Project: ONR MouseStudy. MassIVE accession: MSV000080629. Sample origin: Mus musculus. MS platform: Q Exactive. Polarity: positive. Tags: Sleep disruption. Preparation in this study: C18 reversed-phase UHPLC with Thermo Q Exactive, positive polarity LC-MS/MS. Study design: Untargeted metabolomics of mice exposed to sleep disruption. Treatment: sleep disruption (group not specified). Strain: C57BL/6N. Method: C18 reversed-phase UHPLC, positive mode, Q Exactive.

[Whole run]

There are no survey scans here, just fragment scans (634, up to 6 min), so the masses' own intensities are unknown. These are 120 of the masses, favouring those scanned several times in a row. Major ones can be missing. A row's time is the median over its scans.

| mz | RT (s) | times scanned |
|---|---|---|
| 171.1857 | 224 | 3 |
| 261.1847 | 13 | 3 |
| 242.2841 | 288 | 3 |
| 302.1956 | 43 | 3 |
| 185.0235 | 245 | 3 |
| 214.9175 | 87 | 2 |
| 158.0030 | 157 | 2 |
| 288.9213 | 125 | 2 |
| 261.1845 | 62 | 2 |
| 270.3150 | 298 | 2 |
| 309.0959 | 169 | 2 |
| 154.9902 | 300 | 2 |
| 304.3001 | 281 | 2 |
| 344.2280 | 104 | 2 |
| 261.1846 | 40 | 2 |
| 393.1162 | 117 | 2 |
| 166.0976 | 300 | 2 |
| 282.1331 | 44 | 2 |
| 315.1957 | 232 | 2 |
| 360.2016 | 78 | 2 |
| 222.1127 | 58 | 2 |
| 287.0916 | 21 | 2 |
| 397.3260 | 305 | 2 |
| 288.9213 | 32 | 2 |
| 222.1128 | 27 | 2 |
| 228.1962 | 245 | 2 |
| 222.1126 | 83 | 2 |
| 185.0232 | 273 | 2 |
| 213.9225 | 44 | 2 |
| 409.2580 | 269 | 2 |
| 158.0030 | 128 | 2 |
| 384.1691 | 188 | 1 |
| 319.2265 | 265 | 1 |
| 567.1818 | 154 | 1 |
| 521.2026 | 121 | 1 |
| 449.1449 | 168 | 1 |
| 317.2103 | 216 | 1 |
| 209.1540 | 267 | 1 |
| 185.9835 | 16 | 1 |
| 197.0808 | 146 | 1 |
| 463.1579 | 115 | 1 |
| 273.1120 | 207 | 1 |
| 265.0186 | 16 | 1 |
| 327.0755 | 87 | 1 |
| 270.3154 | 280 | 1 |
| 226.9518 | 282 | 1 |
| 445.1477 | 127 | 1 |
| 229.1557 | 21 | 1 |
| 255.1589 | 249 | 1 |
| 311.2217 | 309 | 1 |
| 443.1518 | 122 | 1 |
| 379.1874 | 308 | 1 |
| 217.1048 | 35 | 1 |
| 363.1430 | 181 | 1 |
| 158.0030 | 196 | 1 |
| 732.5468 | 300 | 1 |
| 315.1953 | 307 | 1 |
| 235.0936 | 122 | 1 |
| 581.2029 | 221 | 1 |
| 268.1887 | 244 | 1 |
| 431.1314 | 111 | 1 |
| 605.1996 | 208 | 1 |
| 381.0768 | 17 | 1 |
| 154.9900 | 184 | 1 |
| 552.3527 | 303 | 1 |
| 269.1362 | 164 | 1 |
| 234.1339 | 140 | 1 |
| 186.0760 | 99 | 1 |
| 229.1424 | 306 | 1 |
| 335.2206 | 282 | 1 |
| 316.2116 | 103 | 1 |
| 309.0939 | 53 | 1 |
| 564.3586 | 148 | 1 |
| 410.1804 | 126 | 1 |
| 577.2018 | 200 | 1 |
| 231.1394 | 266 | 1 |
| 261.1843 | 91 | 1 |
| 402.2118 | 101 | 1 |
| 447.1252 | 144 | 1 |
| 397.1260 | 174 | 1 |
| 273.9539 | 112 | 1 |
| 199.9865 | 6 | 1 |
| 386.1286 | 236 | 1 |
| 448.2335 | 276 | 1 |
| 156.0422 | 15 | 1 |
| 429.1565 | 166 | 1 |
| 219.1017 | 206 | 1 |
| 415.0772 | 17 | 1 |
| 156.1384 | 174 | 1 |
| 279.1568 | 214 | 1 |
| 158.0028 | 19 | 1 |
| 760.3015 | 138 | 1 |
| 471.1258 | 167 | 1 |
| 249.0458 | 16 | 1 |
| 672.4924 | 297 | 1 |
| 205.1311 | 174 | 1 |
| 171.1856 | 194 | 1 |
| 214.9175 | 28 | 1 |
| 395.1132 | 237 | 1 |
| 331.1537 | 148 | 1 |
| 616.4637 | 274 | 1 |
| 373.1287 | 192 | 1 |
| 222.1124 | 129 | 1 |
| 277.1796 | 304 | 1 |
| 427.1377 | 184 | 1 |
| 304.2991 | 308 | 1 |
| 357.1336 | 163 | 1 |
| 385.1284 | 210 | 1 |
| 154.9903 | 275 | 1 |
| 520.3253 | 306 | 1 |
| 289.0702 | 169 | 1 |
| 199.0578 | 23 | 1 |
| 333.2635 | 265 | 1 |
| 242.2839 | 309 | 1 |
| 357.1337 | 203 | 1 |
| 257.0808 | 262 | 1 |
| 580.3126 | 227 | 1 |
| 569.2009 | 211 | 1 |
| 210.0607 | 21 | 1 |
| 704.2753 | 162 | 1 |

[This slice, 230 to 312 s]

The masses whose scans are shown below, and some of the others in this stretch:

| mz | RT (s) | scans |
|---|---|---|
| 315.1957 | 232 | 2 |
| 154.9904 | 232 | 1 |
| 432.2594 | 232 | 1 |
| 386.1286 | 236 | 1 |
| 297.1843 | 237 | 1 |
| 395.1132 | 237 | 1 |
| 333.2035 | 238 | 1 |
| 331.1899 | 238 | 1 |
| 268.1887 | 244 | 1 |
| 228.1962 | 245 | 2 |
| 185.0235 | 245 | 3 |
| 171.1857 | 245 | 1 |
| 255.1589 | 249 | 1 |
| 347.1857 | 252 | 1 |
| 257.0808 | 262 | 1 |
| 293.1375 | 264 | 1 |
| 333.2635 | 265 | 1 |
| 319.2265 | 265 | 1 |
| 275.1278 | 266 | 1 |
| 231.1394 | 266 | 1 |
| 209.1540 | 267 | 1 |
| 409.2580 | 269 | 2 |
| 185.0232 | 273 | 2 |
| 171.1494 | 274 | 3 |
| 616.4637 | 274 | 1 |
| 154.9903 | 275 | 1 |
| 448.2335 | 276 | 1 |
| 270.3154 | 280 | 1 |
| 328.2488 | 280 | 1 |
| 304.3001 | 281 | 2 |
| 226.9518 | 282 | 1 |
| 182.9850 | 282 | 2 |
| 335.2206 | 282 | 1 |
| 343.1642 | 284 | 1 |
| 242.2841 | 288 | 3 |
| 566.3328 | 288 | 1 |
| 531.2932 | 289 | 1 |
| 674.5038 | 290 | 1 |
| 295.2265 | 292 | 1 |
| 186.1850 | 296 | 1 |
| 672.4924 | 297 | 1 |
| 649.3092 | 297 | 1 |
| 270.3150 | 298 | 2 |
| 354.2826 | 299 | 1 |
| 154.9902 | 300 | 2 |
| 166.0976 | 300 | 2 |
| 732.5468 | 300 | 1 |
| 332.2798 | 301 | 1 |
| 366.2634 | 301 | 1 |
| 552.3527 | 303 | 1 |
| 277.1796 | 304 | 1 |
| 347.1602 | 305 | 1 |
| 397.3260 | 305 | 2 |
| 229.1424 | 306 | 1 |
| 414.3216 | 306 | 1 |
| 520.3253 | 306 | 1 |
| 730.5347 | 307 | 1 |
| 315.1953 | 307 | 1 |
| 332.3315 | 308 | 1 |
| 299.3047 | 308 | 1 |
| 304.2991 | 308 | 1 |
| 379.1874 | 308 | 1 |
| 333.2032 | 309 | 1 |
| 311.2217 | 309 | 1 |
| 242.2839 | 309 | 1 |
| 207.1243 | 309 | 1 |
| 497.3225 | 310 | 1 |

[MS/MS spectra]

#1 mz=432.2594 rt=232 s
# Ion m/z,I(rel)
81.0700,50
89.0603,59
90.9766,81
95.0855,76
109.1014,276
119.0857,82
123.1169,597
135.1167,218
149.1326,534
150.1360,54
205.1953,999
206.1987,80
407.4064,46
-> Ion formula probably C21H38NO8+. Estimated probability 0.76.
Annotated peaks: 205.1953 C15H25+ | 149.1326 C11H17+ | 135.1167 C10H15+ | 123.1169 C9H15+ | 119.0857 C9H11+ | 109.1014 C8H13+ | 95.0855 C7H11+ | 89.0603 C4H9O2+ | 81.0700 C6H9+

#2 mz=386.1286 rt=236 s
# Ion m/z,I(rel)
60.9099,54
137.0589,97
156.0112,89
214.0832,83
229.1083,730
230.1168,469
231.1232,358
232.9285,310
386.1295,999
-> C18H20N5O3S+; most likely C18H19N5O3S as [M+H]+. No structure assigned. Estimated probability 0.97. Likely class: Benzene and substituted derivatives.
Annotated peaks: 386.1295 C18H20N5O3S+ precursor | 231.1232 C12H15N4O+ | 230.1168 C14H16NO2+ | 229.1083 C12H13N4O+ | 156.0112 C6H6NO2S+ | 137.0589 C8H9O2+
Possible structures for C18H19N5O3S [M+H]+ (probability): Nc1ccc(S(=O)(=O)Nc2nc3ccccc3nc2N2CCOCC2)cc1 0.11 | something else 0.89

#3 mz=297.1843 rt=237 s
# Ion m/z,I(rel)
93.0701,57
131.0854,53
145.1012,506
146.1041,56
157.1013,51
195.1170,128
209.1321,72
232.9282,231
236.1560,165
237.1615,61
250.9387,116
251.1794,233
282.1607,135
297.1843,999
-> Ion formula C20H25O2+; adduct and structure open. This scan alone may not settle the call. Estimated probability 0.91.
Annotated peaks: 297.1843 C20H25O2+ precursor | 282.1607 C19H22O2+• | 251.1794 C19H23+ (loss of CH2O2) | 236.1560 C18H20+• | 209.1321 C16H17+ (loss of C4H8O2) | 195.1170 C15H15+ | 157.1013 C12H13+ | 145.1012 C11H13+ | 131.0854 C10H11+ | 93.0701 C7H9+

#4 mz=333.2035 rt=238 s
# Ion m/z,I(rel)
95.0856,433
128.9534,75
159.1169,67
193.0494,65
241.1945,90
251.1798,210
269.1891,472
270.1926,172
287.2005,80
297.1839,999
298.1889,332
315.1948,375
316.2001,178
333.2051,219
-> Ion formula C18H30NaO4+; adduct and structure open. This ion alone may not settle the call. Estimated probability 0.98.
Annotated peaks: 333.2051 C18H30NaO4+ precursor | 241.1945 C18H25+ | 159.1169 C12H15+ | 95.0856 C7H11+

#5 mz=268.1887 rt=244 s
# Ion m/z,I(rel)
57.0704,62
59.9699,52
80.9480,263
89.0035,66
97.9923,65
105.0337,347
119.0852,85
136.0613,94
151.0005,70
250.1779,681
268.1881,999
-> Mass differences fit H2O to 250.1779. Fragments with one fitting formula: 119.0852 C9H11+, 57.0704 C4H9+. Formula: undetermined. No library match.

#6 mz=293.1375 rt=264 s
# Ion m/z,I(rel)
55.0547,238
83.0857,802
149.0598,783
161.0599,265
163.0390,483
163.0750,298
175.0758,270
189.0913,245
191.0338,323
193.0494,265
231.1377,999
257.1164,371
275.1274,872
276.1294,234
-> Tentatively Cladosporin, CC1CCCC(CC2Cc3cc(O)cc(O)c3C(=O)O2)O1 or a related isomer (C16H20O5, [M+H]+). Estimated probability 0.60.
Annotated peaks: 275.1274 C16H19O4+ (loss of H2O) | 257.1164 C16H17O3+ (loss of 2 H2O) | 231.1377 C15H19O2+ (loss of CH2O3) | 193.0494 C10H9O4+ | 191.0338 C10H7O4+ | 189.0913 C12H13O2+ | 175.0758 C11H11O2+ | 163.0750 C10H11O2+ | 163.0390 C9H7O3+ | 161.0599 C10H9O2+ | 149.0598 C9H9O2+ | 83.0857 C6H11+ | 55.0547 C4H7+
Possible structures for C16H20O5 [M+H]+ (probability): Cladosporin, CC1CCCC(CC2Cc3cc(O)cc(O)c3C(=O)O2)O1 0.48 | 5-oxo-de-O-methyllasiodiplodin, CC1CC(=O)CCCCCc2cc(O)cc(O)c2C(=O)O1 0.11 | something else 0.41

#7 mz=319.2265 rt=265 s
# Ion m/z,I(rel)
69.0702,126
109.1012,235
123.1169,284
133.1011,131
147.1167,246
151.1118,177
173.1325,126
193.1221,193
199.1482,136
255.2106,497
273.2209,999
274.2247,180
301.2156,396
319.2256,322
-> Level 3: related to the [M+H-H2O]+ ion of 7-hydroxy-1,4a-dimethyl-9-oxo-7-propan-2-yl-2,3,4,4b,5,6,10,10a-octahydrophenanthrene-1-carboxylic acid, CC(C)C1(O)C=C2C(=O)CC3C(C)(C(=O)O)CCCC3(C)C2CC1, with +H2 (+2.0157 Da). (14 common, 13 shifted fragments) Ion formula C20H31O3+. The link is tentative.
Annotated peaks: 319.2256 C20H31O3+ precursor | 301.2156 C20H29O2+ (loss of H2O) | 273.2209 C19H29O+ (loss of CH2O2) | 255.2106 C19H27+ (loss of CH2O2 + H2O) | 199.1482 C15H19+ | 173.1325 C13H17+ | 151.1118 C10H15O+ | 147.1167 C11H15+ | 133.1011 C10H13+ | 123.1169 C9H15+ | 109.1012 C8H13+

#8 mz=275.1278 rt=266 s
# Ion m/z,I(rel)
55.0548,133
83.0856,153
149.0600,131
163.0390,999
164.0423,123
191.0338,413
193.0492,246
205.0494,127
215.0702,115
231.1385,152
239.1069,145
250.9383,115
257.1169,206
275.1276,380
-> Comes out with scan 6, and together they fit one molecule, C16H20O5, as [M+H]+ there and [M+H-H2O]+ here. That would make the ion C16H19O4+.
Annotated peaks: 275.1276 C16H19O4+ precursor | 257.1169 C16H17O3+ (loss of H2O) | 239.1069 C16H15O2+ (loss of 2 H2O) | 231.1385 C15H19O2+ (loss of CO2) | 215.0702 C13H11O3+ (loss of C3H8O) | 205.0494 C11H9O4+ (loss of C5H10) | 193.0492 C10H9O4+ (loss of C6H10) | 191.0338 C10H7O4+ (loss of C6H12) | 163.0390 C9H7O3+ | 149.0600 C9H9O2+ | 83.0856 C6H11+ | 55.0548 C4H7+

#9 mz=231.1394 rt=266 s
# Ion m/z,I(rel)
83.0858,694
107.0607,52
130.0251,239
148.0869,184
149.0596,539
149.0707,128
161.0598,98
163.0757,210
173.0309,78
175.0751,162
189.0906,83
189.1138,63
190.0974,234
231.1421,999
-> Fragments with one fitting formula: 83.0858 C6H11+. Formula: undetermined. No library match.

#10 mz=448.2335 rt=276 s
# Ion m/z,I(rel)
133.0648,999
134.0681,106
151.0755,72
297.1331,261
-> C24H34NO7+; most likely C24H30O7 as [M+NH4]+. No structure assigned. Estimated probability 0.90.
Annotated peaks: 297.1331 C15H21O6+ | 151.0755 C9H11O2+ | 133.0648 C9H9O+

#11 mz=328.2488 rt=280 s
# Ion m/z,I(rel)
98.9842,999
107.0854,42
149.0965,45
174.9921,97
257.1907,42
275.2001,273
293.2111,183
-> Ion formula probably C18H34NO4+. This scan alone may not settle the call. Some main peaks are unassigned, so the spectrum may be mixed.

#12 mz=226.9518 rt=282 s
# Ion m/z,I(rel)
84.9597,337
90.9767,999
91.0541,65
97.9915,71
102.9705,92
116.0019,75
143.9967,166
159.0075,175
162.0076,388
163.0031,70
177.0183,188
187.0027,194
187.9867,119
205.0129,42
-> Likely salt cluster ion. Estimated probability 0.94.

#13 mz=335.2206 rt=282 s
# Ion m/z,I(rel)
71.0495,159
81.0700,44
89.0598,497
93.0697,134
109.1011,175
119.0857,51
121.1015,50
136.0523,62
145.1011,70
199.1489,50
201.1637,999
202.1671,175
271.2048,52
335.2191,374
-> C20H31O4+; most likely C20H30O4 as [M+H]+. No structure assigned. Estimated probability 0.93.
Annotated peaks: 335.2191 C20H31O4+ precursor | 271.2048 C19H27O+ (loss of CH2O2 + H2O) | 201.1637 C15H21+ | 199.1489 C15H19+ | 145.1011 C11H13+ | 121.1015 C9H13+ | 119.0857 C9H11+ | 109.1011 C8H13+ | 93.0697 C7H9+ | 81.0700 C6H9+ | 71.0495 C4H7O+
Possible structures for C20H30O4 [M+H]+ (probability): CC(C)C1(O)C=C2C(=O)CC3C(C)(C(=O)O)CCCC3(C)C2CC1 0.08 | CC1(C(=O)O)CCCC2(C)C3CC4OC(C)(C)C4(O)C=C3CCC12 0.04 | something else 0.88

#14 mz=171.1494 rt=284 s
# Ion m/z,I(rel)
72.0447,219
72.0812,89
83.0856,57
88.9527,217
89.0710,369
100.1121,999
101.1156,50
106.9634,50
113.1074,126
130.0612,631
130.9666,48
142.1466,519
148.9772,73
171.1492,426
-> C9H19N2O+; most likely C9H18N2O as [M+H]+. No structure assigned. Estimated probability 0.81.
Annotated peaks: 171.1492 C9H19N2O+ precursor | 113.1074 C6H13N2+ (loss of C3H6O) | 100.1121 C6H14N+ (loss of C3H5NO) | 89.0710 C3H9N2O+ (loss of C6H10) | 83.0856 C6H11+ (loss of C3H8N2O) | 72.0812 C4H10N+ (loss of C5H9NO) | 72.0447 C3H6NO+ (loss of C6H13N)
Possible structures for C9H18N2O [M+H]+ (probability): 2-amino-N-cyclohexylpropanamide, CC(N)C(=O)NC1CCCCC1 0.25 | 1-Cyclohexyl-3-ethylurea, CCNC(=O)NC1CCCCC1 0.12 | something else 0.63

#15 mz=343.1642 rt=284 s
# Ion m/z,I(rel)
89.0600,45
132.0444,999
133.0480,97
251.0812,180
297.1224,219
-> Tentatively CCOC(=O)Nc1ccccc1Cc1ccccc1NC(=O)OCC or a related isomer (C19H22N2O4, [M+H]+). Estimated probability 0.52. Likely class: Benzene and substituted derivatives.
Annotated peaks: 297.1224 C17H17N2O3+ (loss of C2H6O) | 132.0444 C8H6NO+
Possible structures for C19H22N2O4 [M+H]+ (probability): CCOC(=O)Nc1ccccc1Cc1ccccc1NC(=O)OCC 0.32 | CCOC(=O)Nc1ccc(Cc2ccc(NC(=O)OCC)cc2)cc1 0.26 | CCOC(=O)Nc1ccc(Cc2ccccc2NC(=O)OCC)cc1 0.06 | something else 0.36

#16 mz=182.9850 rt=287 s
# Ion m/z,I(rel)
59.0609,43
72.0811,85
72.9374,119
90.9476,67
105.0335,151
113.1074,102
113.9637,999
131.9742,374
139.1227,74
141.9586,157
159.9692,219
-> Likely inorganic or metal-containing ion. Estimated probability 0.80.

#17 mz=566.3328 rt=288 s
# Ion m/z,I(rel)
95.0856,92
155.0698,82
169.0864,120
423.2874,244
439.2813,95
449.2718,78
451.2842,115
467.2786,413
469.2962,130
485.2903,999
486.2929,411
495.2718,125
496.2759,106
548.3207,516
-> Ion formula probably C30H48NO9+. Estimated probability 0.89.
Annotated peaks: 548.3207 C30H46NO8+ (loss of H2O) | 485.2903 C29H41O6+ | 469.2962 C29H41O5+ | 467.2786 C29H39O5+ | 451.2842 C29H39O4+ | 423.2874 C28H39O3+ | 169.0864 C9H13O3+ | 155.0698 C8H11O3+ | 95.0856 C7H11+

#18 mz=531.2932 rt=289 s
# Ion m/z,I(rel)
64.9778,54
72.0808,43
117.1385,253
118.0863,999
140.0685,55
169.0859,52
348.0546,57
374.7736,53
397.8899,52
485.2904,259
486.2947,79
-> Fragments with one fitting formula: 118.0863 C5H12NO2+, 117.1385 C6H17N2+. Formula: undetermined. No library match.

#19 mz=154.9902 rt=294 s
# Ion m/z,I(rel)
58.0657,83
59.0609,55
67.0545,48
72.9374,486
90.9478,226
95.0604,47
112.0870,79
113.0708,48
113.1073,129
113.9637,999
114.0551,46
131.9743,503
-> Likely iron adduct ion: FeC4H7N2O+. Estimated probability 0.94.

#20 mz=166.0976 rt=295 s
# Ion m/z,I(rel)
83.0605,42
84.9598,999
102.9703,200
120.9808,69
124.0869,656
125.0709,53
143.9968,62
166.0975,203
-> C8H12N3O+; most likely C8H11N3O as [M+H]+. No structure assigned. Some main peaks are unassigned, so the spectrum may be mixed.

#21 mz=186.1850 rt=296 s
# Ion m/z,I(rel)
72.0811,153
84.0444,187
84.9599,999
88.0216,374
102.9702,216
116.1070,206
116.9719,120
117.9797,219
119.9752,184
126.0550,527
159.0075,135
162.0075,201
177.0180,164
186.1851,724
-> C11H24NO+; most likely C11H23NO as [M+H]+. No structure assigned. Some main peaks are unassigned, so the spectrum may be mixed.

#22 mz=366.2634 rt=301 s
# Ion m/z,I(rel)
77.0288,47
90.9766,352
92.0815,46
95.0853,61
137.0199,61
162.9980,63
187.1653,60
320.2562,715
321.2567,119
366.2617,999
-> Ion formula C21H36NO4+; adduct and structure open. This scan alone may not settle the call.

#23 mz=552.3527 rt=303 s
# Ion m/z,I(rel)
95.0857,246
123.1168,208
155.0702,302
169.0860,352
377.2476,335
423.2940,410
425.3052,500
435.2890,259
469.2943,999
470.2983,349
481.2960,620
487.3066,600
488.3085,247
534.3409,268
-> Ion formula probably C30H50NO8+. Estimated probability 0.80.
Annotated peaks: 534.3409 C30H48NO7+ (loss of H2O) | 487.3066 C29H43O6+ | 481.2960 C30H41O5+ | 469.2943 C29H41O5+ | 435.2890 C29H39O3+ | 425.3052 C28H41O3+ | 423.2940 C21H43O8+ | 169.0860 C9H13O3+ | 155.0702 C8H11O3+ | 123.1168 C9H15+ | 95.0857 C7H11+

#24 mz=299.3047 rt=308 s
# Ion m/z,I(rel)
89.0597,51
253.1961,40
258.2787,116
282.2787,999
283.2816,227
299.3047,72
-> C18H39N2O+; most likely C18H38N2O as [M+H]+. No structure assigned. Estimated probability 0.81.
Annotated peaks: 299.3047 C18H39N2O+ precursor | 282.2787 C18H36NO+ (loss of NH3) | 258.2787 C16H36NO+ (loss of C2H3N)
Possible structures for C18H38N2O [M+H]+ (probability): N-(2-aminoethyl)hexadecanamide, CCCCCCCCCCCCCCCC(=O)NCCN 0.27 | CCCCCCCCCCCCCCC(=O)NCCCN (in silico) 0.08 | something else 0.65

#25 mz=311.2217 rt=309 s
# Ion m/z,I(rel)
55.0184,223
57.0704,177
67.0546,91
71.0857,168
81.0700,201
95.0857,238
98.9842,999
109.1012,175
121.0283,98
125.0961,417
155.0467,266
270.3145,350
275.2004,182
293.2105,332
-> Ion formula C18H31O4+; adduct and structure open. Estimated probability 1.00.
Annotated peaks: 293.2105 C18H29O3+ (loss of H2O) | 275.2004 C18H27O2+ (loss of 2 H2O) | 125.0961 C8H13O+ | 121.0283 C7H5O2+ | 109.1012 C8H13+ | 95.0857 C7H11+ | 81.0700 C6H9+ | 71.0857 C5H11+ | 67.0546 C5H7+ | 57.0704 C4H9+ | 55.0184 C3H3O+

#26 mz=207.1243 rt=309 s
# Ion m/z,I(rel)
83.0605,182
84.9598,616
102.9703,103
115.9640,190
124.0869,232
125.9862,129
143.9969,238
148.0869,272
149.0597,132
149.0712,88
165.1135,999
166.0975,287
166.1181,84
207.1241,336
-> Ion formula C10H15N4O+; adduct and structure open. Estimated probability 0.96.
Annotated peaks: 207.1241 C10H15N4O+ precursor | 166.0975 C8H12N3O+ (loss of C2H3N) | 165.1135 C8H13N4+ (loss of C2H2O) | 149.0712 C8H9N2O+ (loss of C2H6N2) | 148.0869 C8H10N3+ (loss of C2H5NO) | 124.0869 C6H10N3+ (loss of C4H5NO) | 83.0605 C4H7N2+

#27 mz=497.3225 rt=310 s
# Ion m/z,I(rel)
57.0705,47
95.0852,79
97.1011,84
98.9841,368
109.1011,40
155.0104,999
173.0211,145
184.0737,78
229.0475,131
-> Lipid LPG O-18:1 (C24H49O8P, [M+H]+); chains and positions are not fixed. Estimated probability 0.93.
Annotated peaks: 229.0475 C6H14O7P+ | 173.0211 C3H10O6P+ | 155.0104 C3H8O5P+ | 109.1011 C8H13+ | 98.9841 H4O4P+ | 97.1011 C7H13+ | 95.0852 C7H11+ | 57.0705 C4H9+

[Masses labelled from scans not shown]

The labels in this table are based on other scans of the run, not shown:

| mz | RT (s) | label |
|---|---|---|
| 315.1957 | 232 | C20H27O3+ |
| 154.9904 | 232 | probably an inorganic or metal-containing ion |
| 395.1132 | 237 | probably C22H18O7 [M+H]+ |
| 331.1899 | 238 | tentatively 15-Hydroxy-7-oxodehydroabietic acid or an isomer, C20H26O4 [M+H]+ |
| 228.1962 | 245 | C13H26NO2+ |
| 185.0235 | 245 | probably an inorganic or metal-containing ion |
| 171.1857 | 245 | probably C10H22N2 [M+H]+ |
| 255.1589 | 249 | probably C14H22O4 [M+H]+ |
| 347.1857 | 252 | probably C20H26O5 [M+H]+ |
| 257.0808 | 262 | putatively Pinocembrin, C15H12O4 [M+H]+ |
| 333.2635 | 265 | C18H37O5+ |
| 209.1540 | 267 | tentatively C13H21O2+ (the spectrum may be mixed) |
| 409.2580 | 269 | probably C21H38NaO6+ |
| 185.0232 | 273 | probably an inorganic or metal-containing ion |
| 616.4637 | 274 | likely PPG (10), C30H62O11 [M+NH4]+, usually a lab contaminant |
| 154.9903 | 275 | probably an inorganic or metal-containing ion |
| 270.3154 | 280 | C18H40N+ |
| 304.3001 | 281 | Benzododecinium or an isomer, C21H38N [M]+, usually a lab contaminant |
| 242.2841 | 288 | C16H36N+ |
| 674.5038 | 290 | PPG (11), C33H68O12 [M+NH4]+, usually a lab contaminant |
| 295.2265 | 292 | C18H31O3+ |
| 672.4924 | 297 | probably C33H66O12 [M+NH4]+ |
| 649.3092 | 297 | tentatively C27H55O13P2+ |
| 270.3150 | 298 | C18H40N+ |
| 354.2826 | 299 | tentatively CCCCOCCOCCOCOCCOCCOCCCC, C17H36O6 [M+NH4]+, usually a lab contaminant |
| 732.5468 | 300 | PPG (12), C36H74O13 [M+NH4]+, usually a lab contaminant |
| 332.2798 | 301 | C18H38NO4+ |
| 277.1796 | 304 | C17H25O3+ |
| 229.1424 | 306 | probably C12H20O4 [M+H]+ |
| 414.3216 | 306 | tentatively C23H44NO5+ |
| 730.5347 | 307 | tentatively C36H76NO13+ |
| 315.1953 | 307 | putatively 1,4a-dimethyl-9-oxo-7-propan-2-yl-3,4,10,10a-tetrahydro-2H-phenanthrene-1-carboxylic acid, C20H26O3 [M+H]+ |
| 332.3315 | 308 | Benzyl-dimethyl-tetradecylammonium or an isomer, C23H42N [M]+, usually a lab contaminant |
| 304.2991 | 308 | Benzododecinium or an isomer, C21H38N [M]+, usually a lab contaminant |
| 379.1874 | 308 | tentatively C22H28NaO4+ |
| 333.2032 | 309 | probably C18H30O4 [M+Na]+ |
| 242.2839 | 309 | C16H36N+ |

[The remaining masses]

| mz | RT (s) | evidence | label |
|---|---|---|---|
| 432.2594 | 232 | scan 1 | tentatively C21H38NO8+ |
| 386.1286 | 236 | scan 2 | probably C18H19N5O3S [M+H]+ |
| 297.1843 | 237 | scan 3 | probably C20H25O2+ |
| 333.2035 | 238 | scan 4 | probably C18H30NaO4+ |
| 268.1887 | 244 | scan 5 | unknown |
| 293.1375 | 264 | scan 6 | tentatively Cladosporin or an isomer, C16H20O5 [M+H]+ |
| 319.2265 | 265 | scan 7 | C20H31O3+ |
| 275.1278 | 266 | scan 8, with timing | probably [M+H-H2O]+ of the molecule that gives 293.1375 (tentatively Cladosporin or an isomer) |
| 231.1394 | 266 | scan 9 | unknown |
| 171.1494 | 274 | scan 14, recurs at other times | probably C9H18N2O [M+H]+ (perhaps background, or a peak's tail) |
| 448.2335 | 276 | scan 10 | probably C24H30O7 [M+NH4]+ |
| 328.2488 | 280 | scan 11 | tentatively C18H34NO4+ (the spectrum may be mixed) |
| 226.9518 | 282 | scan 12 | probably a salt cluster ion |
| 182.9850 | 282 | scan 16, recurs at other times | probably an inorganic or metal-containing ion (perhaps background, or a peak's tail) |
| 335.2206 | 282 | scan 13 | probably C20H30O4 [M+H]+ |
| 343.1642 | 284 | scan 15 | tentatively CCOC(=O)Nc1ccccc1Cc1ccccc1NC(=O)OCC or an isomer, C19H22N2O4 [M+H]+, usually a lab contaminant |
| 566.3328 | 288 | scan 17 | tentatively C30H48NO9+ |
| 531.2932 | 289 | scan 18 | unknown |
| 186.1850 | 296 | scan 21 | probably C11H23NO [M+H]+ (the spectrum may be mixed) |
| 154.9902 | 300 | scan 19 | probably an iron adduct ion |
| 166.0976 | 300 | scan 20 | probably C8H11N3O [M+H]+ (the spectrum may be mixed) |
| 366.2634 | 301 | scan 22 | probably C21H36NO4+ |
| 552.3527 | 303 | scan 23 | tentatively C30H50NO8+ |
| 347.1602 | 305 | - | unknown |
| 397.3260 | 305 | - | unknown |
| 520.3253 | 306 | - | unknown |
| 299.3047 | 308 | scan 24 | probably C18H38N2O [M+H]+ |
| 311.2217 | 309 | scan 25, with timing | probably [M+H]+ of the molecule that gives 333.2032 (C18H30O4) |
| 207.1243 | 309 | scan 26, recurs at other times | C10H15N4O+ (perhaps background, or a peak's tail) |
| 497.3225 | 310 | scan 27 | LPG O-18:1, C24H49O8P [M+H]+ |

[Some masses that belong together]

- At 264 s, 2 masses probably come from one molecule, tentatively Cladosporin or an isomer (C16H20O5): 293.1375 [M+H]+ and 275.1278 [M+H-H2O]+.
- At 309 s, 2 masses probably come from one molecule, C18H30O4: 333.2032 [M+Na]+ and 311.2217 [M+H]+.